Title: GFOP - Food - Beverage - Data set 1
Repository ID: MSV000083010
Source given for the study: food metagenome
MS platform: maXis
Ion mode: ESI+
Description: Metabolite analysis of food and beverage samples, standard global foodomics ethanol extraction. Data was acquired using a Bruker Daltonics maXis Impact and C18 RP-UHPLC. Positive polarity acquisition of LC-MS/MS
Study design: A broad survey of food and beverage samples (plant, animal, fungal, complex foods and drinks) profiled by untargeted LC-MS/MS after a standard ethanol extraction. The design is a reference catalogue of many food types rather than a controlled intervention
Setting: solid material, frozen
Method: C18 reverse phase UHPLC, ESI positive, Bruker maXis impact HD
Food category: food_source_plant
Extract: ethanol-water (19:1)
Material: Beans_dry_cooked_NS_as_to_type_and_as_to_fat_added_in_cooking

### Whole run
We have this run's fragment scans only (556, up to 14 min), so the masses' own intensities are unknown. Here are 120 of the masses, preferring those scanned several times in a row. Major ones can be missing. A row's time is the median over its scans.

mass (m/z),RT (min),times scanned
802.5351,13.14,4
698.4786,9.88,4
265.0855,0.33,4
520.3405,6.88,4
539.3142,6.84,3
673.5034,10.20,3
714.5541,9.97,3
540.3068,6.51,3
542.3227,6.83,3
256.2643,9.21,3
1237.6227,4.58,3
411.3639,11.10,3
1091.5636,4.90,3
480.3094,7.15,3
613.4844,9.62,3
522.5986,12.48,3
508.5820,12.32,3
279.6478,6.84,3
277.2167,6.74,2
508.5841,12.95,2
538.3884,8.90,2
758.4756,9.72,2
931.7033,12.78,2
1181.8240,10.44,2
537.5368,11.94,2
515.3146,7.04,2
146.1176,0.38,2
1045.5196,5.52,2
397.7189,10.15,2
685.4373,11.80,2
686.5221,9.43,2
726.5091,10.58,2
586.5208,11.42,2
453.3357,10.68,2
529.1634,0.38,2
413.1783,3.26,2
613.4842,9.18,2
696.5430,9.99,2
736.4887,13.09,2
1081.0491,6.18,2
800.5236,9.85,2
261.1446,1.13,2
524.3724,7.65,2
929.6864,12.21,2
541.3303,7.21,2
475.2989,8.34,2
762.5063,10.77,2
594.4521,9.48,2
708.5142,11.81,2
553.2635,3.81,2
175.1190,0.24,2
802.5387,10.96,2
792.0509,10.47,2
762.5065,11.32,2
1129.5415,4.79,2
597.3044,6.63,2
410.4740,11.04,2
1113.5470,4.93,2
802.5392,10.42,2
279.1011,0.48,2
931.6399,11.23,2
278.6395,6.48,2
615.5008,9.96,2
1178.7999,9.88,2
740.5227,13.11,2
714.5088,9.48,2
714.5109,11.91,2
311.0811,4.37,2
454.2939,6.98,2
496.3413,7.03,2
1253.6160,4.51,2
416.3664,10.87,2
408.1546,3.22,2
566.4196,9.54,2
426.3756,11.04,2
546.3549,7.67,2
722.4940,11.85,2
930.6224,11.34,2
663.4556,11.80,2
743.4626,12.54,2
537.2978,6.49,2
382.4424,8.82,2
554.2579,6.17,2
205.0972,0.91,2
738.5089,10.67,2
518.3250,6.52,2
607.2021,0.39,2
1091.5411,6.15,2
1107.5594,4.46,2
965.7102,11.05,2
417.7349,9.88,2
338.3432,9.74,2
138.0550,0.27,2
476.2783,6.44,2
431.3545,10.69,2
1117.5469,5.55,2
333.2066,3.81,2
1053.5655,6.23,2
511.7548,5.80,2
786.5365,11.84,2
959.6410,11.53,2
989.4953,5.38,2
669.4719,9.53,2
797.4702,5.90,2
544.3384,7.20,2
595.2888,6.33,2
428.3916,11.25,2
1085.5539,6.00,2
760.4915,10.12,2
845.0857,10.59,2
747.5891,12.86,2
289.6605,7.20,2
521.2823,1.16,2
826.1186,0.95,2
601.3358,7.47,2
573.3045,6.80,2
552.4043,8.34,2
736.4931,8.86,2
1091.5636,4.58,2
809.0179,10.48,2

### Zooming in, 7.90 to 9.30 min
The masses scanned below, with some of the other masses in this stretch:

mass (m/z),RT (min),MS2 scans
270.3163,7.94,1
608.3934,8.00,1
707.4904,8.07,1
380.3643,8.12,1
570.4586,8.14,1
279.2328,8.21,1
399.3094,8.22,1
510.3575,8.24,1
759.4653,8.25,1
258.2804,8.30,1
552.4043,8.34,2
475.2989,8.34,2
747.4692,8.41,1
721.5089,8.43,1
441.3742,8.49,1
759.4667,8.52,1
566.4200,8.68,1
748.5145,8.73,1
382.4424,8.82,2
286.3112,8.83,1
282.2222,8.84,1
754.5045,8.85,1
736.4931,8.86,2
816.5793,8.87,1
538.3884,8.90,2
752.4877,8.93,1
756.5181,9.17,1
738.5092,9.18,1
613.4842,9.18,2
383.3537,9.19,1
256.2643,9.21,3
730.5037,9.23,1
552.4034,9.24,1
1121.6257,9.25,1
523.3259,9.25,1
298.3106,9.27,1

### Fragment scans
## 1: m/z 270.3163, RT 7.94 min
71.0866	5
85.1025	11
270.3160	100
The ion is C18H40N+.

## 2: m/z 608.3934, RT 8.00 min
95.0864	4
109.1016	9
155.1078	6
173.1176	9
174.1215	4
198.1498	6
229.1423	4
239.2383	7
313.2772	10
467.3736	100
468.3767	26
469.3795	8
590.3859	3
Probably PE 25:1;O, C30H58NO9P, as [M+H]+.
Peak assignments: m/z 467.3736 C28H51O5+; m/z 313.2772 C22H35N+•; m/z 239.2383 C16H31O+; m/z 198.1498 C11H20NO2+; m/z 173.1176 C9H17O3+; m/z 155.1078 C9H15O2+; m/z 109.1016 C8H13+

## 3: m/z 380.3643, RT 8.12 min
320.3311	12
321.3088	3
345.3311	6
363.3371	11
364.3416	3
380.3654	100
The ion is C23H46N3O+.
Peak assignments: m/z 380.3654 C23H46N3O+ precursor; m/z 363.3371 C23H43N2O+ (loss of NH3); m/z 320.3311 C22H42N+ (loss of CH4N2O)

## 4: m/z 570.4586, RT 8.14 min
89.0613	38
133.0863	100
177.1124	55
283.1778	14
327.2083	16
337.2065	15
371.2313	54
C29H64NO9+; most likely C29H60O9 as [M+NH4]+. No structure assigned. This scan alone may not settle the call.
Candidates for C29H60O9 [M+NH4]+, with the chance of each: CCCCCCCCCCCC(C)OCCOCCOCCOCCOCCOCCOCCOCCO: 19%; CCCCCCCCCCCCCOCCOCCOCCOCCOCCOCCOCCOCCO: 5%; not listed: 76%
Peak assignments: m/z 283.1778 C15H25NO4+•; m/z 177.1124 C8H17O4+; m/z 133.0863 C6H13O3+

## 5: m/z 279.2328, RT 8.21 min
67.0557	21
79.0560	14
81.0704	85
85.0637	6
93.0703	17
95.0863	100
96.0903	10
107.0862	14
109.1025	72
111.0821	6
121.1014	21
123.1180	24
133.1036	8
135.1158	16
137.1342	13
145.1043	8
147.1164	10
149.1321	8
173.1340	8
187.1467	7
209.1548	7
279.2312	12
The ion is C18H31O2+. This scan alone may not settle the call.
Peak assignments: m/z 279.2312 C18H31O2+ precursor; m/z 209.1548 C13H21O2+ (loss of C5H10); m/z 149.1321 C11H17+; m/z 147.1164 C11H15+; m/z 123.1180 C9H15+; m/z 121.1014 C9H13+; m/z 109.1025 C8H13+; m/z 107.0862 C8H11+; m/z 95.0863 C7H11+; m/z 93.0703 C7H9+; m/z 81.0704 C6H9+

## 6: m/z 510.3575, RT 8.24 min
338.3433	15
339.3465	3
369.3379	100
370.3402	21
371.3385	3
Fragments are those of a lysophosphatidylethanolamine. Mass fits LPE 20:0, C25H52NO7P, as [M+H]+.
Peak assignments: m/z 369.3379 C23H45O3+; m/z 338.3433 C22H44NO+

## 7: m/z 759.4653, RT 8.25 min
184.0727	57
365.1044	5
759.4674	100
Best ion formula, uncertain: C39H69NO11P+. The selected precursor is its M+1 isotope peak.

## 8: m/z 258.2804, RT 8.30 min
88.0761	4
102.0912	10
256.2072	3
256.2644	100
Best ion formula, uncertain: C16H36NO+.

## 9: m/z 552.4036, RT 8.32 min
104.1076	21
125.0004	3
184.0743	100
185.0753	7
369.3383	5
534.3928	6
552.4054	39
LPC 20:0, C28H58NO7P, [M+H]+; lysophosphatidylcholine by its class-specific fragments. The spectrum gives chain length, not branching or attachment site.
Peak assignments: m/z 552.4054 C28H59NO7P+ precursor; m/z 534.3928 C28H57NO6P+ (loss of H2O); m/z 369.3383 C23H45O3+; m/z 184.0743 C5H15NO4P+; m/z 104.1076 C5H14NO+

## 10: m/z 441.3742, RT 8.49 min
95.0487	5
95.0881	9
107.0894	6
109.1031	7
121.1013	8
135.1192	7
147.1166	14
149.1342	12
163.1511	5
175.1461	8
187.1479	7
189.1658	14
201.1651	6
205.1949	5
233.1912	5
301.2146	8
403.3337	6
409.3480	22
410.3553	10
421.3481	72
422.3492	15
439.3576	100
Best ion formula, uncertain: C30H49O2+.

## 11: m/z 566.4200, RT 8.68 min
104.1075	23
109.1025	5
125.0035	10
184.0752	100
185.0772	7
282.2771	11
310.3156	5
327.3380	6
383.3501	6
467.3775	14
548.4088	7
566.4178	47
LPC 21:0, C29H60NO7P, [M+H]+; lysophosphatidylcholine by its class-specific fragments. Branching and the place of the chain on the backbone are not determined.
Peak assignments: m/z 566.4178 C29H61NO7P+ precursor; m/z 548.4088 C29H59NO6P+ (loss of H2O); m/z 109.1025 C8H13+; m/z 104.1075 C5H14NO+

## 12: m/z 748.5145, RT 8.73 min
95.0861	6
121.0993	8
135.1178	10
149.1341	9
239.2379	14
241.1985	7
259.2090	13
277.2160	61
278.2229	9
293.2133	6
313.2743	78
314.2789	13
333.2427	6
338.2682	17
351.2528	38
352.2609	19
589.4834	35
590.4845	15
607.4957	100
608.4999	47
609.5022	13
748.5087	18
Best ion formula, uncertain: C39H75NO10P+. Likely class: Glycerophospholipids.
Peak assignments: m/z 748.5087 C39H75NO10P+ precursor; m/z 607.4957 C37H67O6+; m/z 589.4834 C37H65O5+; m/z 352.2609 C17H39NO4P+; m/z 351.2528 C21H35O4+; m/z 333.2427 C21H33O3+; m/z 313.2743 C19H37O3+; m/z 293.2133 C18H29O3+; m/z 277.2160 C18H29O2+; m/z 239.2379 C16H31O+; m/z 135.1178 C10H15+; m/z 95.0861 C7H11+

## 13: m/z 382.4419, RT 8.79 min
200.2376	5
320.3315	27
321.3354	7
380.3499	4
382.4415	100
Best ion formula, uncertain: C26H56N+.

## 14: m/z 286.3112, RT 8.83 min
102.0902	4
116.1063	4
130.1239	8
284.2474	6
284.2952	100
The ion is C18H40NO+.

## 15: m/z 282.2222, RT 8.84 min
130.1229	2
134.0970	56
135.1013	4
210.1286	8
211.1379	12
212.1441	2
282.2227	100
Tentatively N-phenyl-4-(2,4,4-trimethylpentan-2-yl)aniline, CC(C)(C)CC(C)(C)c1ccc(Nc2ccccc2)cc1 (C20H27N, [M+H]+). Likely class: Benzene and substituted derivatives.
Candidates for C20H27N [M+H]+, with the chance of each: N-phenyl-4-(2,4,4-trimethylpentan-2-yl)aniline, CC(C)(C)CC(C)(C)c1ccc(Nc2ccccc2)cc1: 58%; DBDPA, CC(C)(C)c1ccc(Nc2ccc(C(C)(C)C)cc2)cc1: 10%; 4-(2-methylheptan-2-yl)-N-phenylaniline, CCCCCC(C)(C)c1ccc(Nc2ccccc2)cc1: 6%; not listed: 26%
Peak assignments: m/z 282.2227 C20H28N+ precursor; m/z 210.1286 C15H16N+ (loss of C5H12); m/z 134.0970 C9H12N+

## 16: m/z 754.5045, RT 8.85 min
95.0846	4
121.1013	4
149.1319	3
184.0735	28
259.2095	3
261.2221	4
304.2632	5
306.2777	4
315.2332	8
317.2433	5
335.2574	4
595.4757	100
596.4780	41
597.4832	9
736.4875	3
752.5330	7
The ion is C41H73NO9P+. Likely class: Glycerophospholipids.
Peak assignments: m/z 595.4757 C39H63O4+; m/z 315.2332 C21H31O2+; m/z 304.2632 C20H34NO+; m/z 261.2221 C18H29O+; m/z 184.0735 C5H15NO4P+

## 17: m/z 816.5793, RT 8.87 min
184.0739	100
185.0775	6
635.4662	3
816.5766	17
Best ion formula, uncertain: C44H83NO10P+. Likely class: Glycerophospholipids.
Peak assignments: m/z 816.5766 C44H83NO10P+ precursor; m/z 184.0739 C5H15NO4P+

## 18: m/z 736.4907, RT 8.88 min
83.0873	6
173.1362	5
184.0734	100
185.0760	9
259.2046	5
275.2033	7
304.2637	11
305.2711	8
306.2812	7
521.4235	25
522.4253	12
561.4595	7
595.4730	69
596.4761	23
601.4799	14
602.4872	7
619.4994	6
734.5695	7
The ion is C41H71NO8P+.
Peak assignments: m/z 595.4730 C39H63O4+; m/z 521.4235 C32H57O5+; m/z 306.2812 C20H36NO+; m/z 305.2711 C17H37O4+; m/z 304.2637 C20H34NO+; m/z 184.0734 C5H15NO4P+

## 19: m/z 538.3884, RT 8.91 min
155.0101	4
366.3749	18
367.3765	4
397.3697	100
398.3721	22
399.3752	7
Level 3: LPE 22:0 | C27H56NO7P | [M+H]+. The spectrum gives chain length, not branching or attachment site.
Peak assignments: m/z 397.3697 C25H49O3+; m/z 366.3749 C24H48NO+

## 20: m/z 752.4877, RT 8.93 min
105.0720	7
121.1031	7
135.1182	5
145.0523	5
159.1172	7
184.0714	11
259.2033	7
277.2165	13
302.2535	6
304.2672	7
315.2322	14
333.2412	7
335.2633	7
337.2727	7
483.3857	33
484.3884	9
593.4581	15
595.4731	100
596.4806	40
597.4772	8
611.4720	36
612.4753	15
Best ion formula, uncertain: C41H71NO9P+. Likely class: Glycerophospholipids.
Peak assignments: m/z 611.4720 C39H63O5+; m/z 596.4806 C35H67NO4P+; m/z 483.3857 C32H51O3+; m/z 315.2322 C21H31O2+; m/z 277.2165 C18H29O2+; m/z 159.1172 C12H15+; m/z 135.1182 C10H15+

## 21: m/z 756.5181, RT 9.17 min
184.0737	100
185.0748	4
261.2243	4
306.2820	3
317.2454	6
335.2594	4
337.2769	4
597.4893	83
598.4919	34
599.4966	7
Best ion formula, uncertain: C41H75NO9P+.
Peak assignments: m/z 335.2594 C21H35O3+; m/z 184.0737 C5H15NO4P+

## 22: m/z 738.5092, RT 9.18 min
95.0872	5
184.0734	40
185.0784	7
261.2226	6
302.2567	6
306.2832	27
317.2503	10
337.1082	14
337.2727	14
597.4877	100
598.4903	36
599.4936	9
The ion is C41H73NO8P+.

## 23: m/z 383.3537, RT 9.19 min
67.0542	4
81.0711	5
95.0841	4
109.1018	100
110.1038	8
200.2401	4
C24H47O3+; most likely C24H46O3 as [M+H]+. No structure assigned. Likely class: Fatty Acyls.
Peak assignments: m/z 109.1018 C8H13+; m/z 81.0711 C6H9+

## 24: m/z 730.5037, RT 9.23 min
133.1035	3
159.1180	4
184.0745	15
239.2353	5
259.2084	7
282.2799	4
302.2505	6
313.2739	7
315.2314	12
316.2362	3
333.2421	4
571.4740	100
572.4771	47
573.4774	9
Best ion formula, uncertain: C39H73NO9P+.
Peak assignments: m/z 571.4740 C37H63O4+; m/z 315.2314 C21H31O2+; m/z 313.2739 C19H37O3+; m/z 184.0745 C5H15NO4P+

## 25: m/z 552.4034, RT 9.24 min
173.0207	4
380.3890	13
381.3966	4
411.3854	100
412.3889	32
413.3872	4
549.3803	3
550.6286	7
Lipid: LPE 23:0 (C28H58NO7P, [M+H]+). The spectrum gives chain length, not branching or attachment site.
Peak assignments: m/z 411.3854 C26H51O3+; m/z 380.3890 C25H50NO+

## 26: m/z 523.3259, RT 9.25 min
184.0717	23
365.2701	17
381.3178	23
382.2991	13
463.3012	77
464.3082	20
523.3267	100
The ion is C27H48NaO8+. This scan alone may not settle the call.

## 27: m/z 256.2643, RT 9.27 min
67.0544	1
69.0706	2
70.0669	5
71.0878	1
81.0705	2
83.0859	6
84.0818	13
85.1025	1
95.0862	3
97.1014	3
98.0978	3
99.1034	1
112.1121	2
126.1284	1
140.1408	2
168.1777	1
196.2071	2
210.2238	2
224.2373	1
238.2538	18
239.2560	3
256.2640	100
The ion is C16H34NO+.
Peak assignments: m/z 256.2640 C16H34NO+ precursor; m/z 238.2538 C16H32N+ (loss of H2O); m/z 224.2373 C15H30N+ (loss of CH4O); m/z 196.2071 C13H26N+ (loss of C3H8O); m/z 126.1284 C8H16N+; m/z 112.1121 C7H14N+; m/z 98.0978 C6H12N+; m/z 97.1014 C7H13+; m/z 95.0862 C7H11+; m/z 84.0818 C5H10N+; m/z 83.0859 C6H11+; m/z 81.0705 C6H9+; m/z 69.0706 C5H9+; m/z 67.0544 C5H7+

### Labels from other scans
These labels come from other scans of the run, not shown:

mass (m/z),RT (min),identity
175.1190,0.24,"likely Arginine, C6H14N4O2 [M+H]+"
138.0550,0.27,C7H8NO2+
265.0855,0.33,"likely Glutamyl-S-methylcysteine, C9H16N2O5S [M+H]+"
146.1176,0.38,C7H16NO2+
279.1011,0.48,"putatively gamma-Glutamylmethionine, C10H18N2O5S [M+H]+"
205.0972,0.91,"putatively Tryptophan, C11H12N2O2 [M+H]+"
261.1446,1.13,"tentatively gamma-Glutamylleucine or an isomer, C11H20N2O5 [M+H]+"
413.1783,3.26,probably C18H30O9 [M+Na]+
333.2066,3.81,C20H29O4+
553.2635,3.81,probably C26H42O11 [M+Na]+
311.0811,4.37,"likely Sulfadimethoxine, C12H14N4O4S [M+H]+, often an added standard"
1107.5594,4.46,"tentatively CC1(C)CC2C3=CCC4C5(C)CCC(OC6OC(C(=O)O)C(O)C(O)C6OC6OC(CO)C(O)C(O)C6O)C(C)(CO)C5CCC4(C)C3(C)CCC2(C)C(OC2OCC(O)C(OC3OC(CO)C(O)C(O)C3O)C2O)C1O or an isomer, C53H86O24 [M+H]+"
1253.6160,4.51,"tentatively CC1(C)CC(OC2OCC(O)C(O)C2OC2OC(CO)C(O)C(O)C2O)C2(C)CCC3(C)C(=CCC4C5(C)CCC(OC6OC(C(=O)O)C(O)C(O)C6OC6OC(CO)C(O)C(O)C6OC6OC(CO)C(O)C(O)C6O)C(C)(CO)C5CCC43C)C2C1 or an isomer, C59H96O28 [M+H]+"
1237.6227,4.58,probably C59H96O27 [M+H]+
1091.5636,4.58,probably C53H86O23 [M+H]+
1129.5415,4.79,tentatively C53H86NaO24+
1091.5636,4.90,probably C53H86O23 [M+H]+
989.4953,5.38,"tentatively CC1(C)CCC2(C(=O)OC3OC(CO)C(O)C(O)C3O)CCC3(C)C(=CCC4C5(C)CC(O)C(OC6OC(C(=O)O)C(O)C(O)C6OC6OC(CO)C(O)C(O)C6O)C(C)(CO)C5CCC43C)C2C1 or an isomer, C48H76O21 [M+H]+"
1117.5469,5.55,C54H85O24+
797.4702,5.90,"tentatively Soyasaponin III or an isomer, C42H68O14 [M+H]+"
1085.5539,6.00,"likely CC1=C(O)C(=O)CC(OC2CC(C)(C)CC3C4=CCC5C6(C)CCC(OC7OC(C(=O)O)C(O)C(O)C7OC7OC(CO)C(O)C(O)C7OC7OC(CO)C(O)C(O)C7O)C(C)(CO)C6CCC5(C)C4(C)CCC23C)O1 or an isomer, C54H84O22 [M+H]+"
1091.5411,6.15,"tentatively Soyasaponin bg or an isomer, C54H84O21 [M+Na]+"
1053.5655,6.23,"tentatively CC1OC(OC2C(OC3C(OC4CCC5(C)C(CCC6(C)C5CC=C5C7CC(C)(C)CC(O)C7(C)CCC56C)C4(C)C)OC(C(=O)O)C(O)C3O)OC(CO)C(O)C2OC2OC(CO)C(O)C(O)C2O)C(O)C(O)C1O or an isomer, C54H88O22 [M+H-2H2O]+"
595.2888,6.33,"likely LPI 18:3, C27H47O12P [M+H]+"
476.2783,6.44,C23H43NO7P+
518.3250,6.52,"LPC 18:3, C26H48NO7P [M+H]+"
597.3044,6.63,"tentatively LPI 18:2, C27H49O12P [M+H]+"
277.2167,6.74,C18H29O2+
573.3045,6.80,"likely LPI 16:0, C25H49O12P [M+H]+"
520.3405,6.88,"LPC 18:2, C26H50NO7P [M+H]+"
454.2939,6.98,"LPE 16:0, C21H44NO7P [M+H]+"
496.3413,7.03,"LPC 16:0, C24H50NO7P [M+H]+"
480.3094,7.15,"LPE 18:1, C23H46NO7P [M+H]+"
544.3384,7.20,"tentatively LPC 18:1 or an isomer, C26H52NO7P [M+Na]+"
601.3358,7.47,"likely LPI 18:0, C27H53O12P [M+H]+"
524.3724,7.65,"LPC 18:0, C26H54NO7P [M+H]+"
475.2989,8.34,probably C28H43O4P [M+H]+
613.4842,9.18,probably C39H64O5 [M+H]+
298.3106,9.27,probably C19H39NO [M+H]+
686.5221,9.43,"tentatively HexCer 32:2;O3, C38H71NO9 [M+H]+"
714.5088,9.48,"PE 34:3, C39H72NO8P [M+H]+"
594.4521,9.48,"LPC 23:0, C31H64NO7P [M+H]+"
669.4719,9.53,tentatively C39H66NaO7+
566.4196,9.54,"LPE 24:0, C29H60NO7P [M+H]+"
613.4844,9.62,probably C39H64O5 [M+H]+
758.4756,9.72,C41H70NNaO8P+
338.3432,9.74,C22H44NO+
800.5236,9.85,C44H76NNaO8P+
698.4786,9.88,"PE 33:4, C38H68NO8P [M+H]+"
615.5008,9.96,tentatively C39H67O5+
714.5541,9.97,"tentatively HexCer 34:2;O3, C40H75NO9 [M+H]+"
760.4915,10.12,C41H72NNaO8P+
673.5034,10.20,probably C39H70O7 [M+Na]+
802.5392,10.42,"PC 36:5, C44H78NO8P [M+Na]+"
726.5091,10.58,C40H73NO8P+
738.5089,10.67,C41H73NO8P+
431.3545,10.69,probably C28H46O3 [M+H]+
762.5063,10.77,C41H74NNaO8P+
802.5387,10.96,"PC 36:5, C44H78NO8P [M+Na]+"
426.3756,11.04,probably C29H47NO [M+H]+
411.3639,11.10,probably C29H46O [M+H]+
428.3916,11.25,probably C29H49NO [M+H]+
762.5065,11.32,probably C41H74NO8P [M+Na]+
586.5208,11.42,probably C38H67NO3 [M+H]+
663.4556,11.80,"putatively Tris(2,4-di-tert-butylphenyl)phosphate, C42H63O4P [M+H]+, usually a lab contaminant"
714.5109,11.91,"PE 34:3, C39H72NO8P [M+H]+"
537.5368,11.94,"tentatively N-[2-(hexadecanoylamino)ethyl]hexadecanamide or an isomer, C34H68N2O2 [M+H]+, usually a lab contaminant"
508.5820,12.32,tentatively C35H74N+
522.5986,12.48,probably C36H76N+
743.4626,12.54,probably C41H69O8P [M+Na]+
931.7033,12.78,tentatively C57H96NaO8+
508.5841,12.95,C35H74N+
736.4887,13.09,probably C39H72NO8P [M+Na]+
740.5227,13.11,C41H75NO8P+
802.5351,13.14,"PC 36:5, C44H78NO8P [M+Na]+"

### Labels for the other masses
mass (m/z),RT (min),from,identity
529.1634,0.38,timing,probably [2M+H]+ of the molecule that gives 265.0855 (likely Glutamyl-S-methylcysteine)
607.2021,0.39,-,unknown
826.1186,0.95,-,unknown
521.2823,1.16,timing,probably [2M+H]+ of the molecule that gives 261.1446 (tentatively gamma-Glutamylleucine or an isomer)
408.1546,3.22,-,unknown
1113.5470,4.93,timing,probably [M+Na]+ of the molecule that gives 1091.5636 (C53H86O23)
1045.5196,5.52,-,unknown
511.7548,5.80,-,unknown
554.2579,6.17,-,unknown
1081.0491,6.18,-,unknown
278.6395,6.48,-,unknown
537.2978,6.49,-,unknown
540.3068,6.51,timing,probably [M+Na]+ of the molecule that gives 518.3250 (LPC 18:3)
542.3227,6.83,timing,probably [M+Na]+ of the molecule that gives 520.3405 (LPC 18:2)
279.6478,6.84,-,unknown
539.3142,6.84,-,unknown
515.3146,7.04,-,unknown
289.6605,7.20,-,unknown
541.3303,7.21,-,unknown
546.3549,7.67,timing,probably [M+Na]+ of the molecule that gives 524.3724 (LPC 18:0)
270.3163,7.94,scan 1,probably C18H40N+
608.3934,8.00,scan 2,"likely PE 25:1;O, C30H58NO9P [M+H]+"
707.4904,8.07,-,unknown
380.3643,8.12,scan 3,C23H46N3O+
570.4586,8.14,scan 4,probably C29H60O9 [M+NH4]+
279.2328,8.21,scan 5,probably C18H31O2+
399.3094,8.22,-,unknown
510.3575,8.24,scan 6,"LPE 20:0, C25H52NO7P [M+H]+"
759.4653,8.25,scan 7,perhaps an isotope peak of C39H69NO11P+
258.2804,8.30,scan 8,tentatively C16H36NO+
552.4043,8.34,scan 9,"LPC 20:0, C28H58NO7P [M+H]+"
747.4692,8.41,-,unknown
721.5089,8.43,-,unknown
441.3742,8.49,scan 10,tentatively C30H49O2+
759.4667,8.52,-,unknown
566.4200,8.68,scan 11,"LPC 21:0, C29H60NO7P [M+H]+"
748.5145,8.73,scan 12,tentatively C39H75NO10P+
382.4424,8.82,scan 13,tentatively C26H56N+
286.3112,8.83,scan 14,probably C18H40NO+
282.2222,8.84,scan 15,"tentatively N-phenyl-4-(2,4,4-trimethylpentan-2-yl)aniline, C20H27N [M+H]+, usually a lab contaminant"
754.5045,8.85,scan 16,C41H73NO9P+
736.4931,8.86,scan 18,C41H71NO8P+
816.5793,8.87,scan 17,tentatively C44H83NO10P+
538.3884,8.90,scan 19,"LPE 22:0, C27H56NO7P [M+H]+"
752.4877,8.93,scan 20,tentatively C41H71NO9P+
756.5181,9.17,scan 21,tentatively C41H75NO9P+
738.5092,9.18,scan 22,probably C41H73NO8P+
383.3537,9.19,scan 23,probably C24H46O3 [M+H]+
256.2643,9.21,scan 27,C16H34NO+
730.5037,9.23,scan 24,tentatively C39H73NO9P+
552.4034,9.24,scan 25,"LPE 23:0, C28H58NO7P [M+H]+"
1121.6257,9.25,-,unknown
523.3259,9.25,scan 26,probably C27H48NaO8+
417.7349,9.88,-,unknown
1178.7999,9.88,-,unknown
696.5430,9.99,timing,probably [M+H-H2O]+ of the molecule that gives 714.5541 (tentatively HexCer 34:2;O3)
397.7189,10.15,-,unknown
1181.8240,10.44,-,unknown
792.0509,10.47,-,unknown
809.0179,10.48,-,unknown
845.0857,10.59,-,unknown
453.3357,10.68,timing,probably [M+Na]+ of the molecule that gives 431.3545 (C28H46O3)
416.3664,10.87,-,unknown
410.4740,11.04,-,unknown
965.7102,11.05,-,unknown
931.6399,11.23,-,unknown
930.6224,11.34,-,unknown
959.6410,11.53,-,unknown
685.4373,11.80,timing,"probably [M+Na]+ of the molecule that gives 663.4556 (putatively Tris(2,4-di-tert-butylphenyl)phosphate), usually a lab contaminant"
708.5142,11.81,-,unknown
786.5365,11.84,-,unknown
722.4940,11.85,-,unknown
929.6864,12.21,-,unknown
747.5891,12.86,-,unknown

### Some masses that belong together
- At 0.33 min, 2 masses probably come from one molecule, likely Glutamyl-S-methylcysteine (C9H16N2O5S): 265.0855 [M+H]+ and 529.1634 [2M+H]+.
- At 1.13 min, 2 masses probably come from one molecule, tentatively gamma-Glutamylleucine or an isomer (C11H20N2O5): 261.1446 [M+H]+ and 521.2823 [2M+H]+.
- At 4.90 min, 2 masses probably come from one molecule, C53H86O23: 1091.5636 [M+H]+ and 1113.5470 [M+Na]+.
- At 6.52 min, 2 masses probably come from one molecule, LPC 18:3 (C26H48NO7P): 518.3250 [M+H]+ and 540.3068 [M+Na]+.
- At 6.88 min, 2 masses probably come from one molecule, LPC 18:2 (C26H50NO7P): 520.3405 [M+H]+ and 542.3227 [M+Na]+.
- At 7.65 min, 2 masses probably come from one molecule, LPC 18:0 (C26H54NO7P): 524.3724 [M+H]+ and 546.3549 [M+Na]+.
- At 9.97 min, 2 masses probably come from one molecule, tentatively HexCer 34:2;O3 (C40H75NO9): 714.5541 [M+H]+ and 696.5430 [M+H-H2O]+.
- At 10.69 min, 2 masses probably come from one molecule, C28H46O3: 431.3545 [M+H]+ and 453.3357 [M+Na]+.
- At 11.80 min, 2 masses probably come from one molecule, putatively Tris(2,4-di-tert-butylphenyl)phosphate (C42H63O4P), usually a lab contaminant: 663.4556 [M+H]+ and 685.4373 [M+Na]+.